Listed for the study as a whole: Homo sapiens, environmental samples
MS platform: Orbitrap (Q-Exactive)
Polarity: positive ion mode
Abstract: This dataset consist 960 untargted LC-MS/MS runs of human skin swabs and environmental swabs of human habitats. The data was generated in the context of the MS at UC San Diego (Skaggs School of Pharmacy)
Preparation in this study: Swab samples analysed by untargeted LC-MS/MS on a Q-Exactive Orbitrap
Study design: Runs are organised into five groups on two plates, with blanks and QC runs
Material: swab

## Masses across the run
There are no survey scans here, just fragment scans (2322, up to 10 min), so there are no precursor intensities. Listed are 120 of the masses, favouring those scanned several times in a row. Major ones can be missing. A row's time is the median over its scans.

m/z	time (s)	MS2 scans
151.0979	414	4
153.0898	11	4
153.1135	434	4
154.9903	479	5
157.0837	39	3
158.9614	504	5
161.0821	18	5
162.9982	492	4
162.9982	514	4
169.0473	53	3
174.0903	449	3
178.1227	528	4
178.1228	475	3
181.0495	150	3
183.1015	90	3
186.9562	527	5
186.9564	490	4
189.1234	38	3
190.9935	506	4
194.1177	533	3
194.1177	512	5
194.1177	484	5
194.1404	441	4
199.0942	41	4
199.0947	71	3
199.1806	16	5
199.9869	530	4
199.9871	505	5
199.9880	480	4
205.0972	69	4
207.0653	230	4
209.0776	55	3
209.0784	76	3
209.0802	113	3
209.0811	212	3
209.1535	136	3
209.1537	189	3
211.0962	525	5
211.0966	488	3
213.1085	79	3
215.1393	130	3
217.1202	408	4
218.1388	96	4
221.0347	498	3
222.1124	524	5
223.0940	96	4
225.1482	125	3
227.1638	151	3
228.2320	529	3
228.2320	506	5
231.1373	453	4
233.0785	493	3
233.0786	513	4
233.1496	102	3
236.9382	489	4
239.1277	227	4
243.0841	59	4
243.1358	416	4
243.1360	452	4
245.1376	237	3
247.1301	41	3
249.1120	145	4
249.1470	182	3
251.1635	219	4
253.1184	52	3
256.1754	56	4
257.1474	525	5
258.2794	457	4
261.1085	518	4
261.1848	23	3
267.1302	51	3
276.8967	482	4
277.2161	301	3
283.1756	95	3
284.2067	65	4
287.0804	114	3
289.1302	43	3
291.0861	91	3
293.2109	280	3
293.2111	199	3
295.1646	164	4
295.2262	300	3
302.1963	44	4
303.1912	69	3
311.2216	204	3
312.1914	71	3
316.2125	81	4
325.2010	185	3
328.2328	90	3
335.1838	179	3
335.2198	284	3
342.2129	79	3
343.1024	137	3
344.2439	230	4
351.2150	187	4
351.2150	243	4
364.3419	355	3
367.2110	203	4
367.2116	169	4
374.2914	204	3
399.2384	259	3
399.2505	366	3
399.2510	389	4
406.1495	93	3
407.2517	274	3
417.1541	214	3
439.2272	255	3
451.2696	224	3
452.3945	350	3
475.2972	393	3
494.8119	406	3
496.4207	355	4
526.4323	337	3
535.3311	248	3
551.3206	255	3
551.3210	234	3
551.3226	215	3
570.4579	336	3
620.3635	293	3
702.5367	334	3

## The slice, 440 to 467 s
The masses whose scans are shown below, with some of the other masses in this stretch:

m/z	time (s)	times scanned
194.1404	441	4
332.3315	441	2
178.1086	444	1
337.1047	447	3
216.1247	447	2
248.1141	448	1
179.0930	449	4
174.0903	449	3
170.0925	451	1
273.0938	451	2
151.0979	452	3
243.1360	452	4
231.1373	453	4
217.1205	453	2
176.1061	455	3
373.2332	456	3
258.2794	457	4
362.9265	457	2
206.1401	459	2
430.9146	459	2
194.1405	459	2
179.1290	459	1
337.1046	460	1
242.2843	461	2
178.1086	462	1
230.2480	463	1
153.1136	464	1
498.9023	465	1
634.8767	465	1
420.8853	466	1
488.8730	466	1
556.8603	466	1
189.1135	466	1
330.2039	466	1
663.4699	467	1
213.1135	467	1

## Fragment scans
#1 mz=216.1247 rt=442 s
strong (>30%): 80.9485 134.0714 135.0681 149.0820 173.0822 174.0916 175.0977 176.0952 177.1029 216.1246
Ion formula C11H14N5+; adduct and structure open. This scan alone may not settle the call.

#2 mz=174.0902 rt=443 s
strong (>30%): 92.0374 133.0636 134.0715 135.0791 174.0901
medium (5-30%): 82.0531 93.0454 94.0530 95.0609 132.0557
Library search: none. Formula: undetermined. By mass alone: 134.0715 C7H8N3+, 132.0557 C7H6N3+.

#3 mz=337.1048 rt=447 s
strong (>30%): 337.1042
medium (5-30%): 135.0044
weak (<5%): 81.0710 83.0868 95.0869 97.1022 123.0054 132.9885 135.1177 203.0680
Ion formula C18H18NaO5+; adduct and structure open. This scan alone may not settle the call.

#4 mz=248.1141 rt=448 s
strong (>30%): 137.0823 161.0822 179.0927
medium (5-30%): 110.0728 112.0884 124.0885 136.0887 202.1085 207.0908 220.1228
Tentative composition C11H14N5O2+. (p = 0.61).
Peaks:
- 202.1085 = C10H12N5+ (CH2O2 lost)
- 179.0927 = C8H11N4O+ (C3H3NO lost)
- 161.0822 = C8H9N4+ (C3H5NO2 lost)
- 137.0823 = C6H9N4+

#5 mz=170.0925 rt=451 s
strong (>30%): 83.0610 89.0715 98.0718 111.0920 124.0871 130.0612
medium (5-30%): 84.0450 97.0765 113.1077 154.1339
Likely formula C7H11N3O2 ([M+H]+, ion C7H12N3O2+). (p = 0.82).
Peaks:
- 130.0612 = C4H8N3O2+ (C3H4 lost)
- 124.0871 = C6H10N3+ (CH2O2 lost)
- 111.0920 = C6H11N2+ (CHNO2 lost)
- 98.0718 = C4H8N3+ (C3H4O2 lost)
- 97.0765 = C5H9N2+ (C2H3NO2 lost)
- 89.0715 = C3H9N2O+ (C4H3NO lost)
- 84.0450 = C4H6NO+ (C3H6N2O lost)
- 83.0610 = C4H7N2+ (C3H5NO2 lost)

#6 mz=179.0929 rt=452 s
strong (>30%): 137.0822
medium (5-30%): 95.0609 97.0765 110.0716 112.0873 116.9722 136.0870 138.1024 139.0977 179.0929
Likely formula C8H10N4O ([M+H]+, ion C8H11N4O+). (p = 0.83).
Peaks:
- 179.0929 = precursor
- 137.0822 = C6H9N4+ (C2H2O lost)
- 136.0870 = C7H10N3+ (HNCO lost)
- 112.0873 = C5H10N3+ (C3HNO lost)
- 110.0716 = C5H8N3+ (C3H3NO lost)
- 97.0765 = C5H9N2+ (C3H2N2O lost)
- 95.0609 = C5H7N2+ (C3H4N2O lost)

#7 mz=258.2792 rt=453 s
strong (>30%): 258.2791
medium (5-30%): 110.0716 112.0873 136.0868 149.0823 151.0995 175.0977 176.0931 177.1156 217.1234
Tentative composition C16H36NO+. The call may need more than this one scan.

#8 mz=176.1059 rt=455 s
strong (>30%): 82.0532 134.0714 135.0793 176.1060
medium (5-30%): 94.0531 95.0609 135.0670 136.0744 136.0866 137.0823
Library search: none. Formula: undetermined. By mass alone: 137.0823 C6H9N4+, 136.0866 C7H10N3+, 135.0670 C6H7N4+, 134.0714 C7H8N3+.

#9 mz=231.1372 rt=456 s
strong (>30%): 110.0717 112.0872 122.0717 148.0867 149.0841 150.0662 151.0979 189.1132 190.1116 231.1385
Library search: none. Formula: undetermined. By mass alone: 151.0979 C7H11N4+, 122.0717 C6H8N3+, 112.0872 C5H10N3+, 110.0717 C5H8N3+.

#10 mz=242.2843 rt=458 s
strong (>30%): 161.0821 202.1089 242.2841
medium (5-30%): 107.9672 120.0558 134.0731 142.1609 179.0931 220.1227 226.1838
Tentative composition C16H36N+. Some main peaks are unassigned, so the spectrum may be mixed.

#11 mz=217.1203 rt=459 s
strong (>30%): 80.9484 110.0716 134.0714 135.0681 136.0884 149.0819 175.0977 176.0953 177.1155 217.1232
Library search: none. Formula: undetermined. By mass alone: 134.0714 C7H8N3+, 110.0716 C5H8N3+.

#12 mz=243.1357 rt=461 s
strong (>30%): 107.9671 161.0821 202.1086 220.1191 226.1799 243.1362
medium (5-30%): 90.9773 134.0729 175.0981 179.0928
Ion formula C12H15N6+; adduct and structure open. Another ion of the same compound would help confirm this.

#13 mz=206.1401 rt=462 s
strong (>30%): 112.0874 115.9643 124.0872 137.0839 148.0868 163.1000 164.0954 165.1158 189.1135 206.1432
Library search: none. Formula: undetermined. Neutral losses: NH3 to 189.1135. By mass alone: 148.0868 C8H10N3+, 124.0872 C6H10N3+, 112.0874 C5H10N3+.

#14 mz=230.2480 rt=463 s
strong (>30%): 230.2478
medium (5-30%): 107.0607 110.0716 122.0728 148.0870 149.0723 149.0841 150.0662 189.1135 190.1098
Tentative composition C14H32NO+. This scan alone may not settle the call.

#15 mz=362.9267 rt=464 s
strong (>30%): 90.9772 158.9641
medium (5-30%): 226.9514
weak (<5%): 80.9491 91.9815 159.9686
Reads as salt cluster ion. (p = 0.94)

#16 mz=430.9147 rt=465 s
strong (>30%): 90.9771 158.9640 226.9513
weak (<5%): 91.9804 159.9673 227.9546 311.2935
Reads as salt cluster ion. (p = 0.84)

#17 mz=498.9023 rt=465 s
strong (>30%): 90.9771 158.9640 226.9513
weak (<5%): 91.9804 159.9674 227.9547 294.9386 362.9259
Reads as salt cluster ion. (p = 0.96)

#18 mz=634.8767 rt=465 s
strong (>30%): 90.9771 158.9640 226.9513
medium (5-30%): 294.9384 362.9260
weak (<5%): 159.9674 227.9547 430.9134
Reads as salt cluster ion. (p = 0.80)

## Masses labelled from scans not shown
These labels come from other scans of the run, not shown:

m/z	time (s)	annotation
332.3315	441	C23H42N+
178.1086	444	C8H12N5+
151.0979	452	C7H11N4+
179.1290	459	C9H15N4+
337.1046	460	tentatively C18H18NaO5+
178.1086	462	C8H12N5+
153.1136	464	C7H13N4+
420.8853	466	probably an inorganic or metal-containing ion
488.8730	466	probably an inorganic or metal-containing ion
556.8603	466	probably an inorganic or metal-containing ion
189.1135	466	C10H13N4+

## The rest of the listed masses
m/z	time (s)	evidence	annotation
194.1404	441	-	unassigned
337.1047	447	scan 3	probably C18H18NaO5+
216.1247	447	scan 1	probably C11H14N5+
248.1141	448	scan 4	tentatively C11H14N5O2+
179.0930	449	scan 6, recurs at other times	probably C8H10N4O [M+H]+ (perhaps background, or a peak's tail)
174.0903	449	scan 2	unassigned
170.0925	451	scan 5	probably C7H11N3O2 [M+H]+
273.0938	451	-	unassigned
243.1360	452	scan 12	probably C12H15N6+
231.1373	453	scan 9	unassigned
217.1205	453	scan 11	unassigned
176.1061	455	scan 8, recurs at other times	unassigned (perhaps background, or a peak's tail)
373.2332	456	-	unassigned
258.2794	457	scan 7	tentatively C16H36NO+
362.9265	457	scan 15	probably a salt cluster ion
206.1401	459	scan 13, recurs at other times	unassigned (perhaps background, or a peak's tail)
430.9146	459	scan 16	probably a salt cluster ion
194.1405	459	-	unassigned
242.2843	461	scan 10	tentatively C16H36N+ (the spectrum may be mixed)
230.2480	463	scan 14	tentatively C14H32NO+
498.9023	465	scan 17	probably a salt cluster ion
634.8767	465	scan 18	probably a salt cluster ion
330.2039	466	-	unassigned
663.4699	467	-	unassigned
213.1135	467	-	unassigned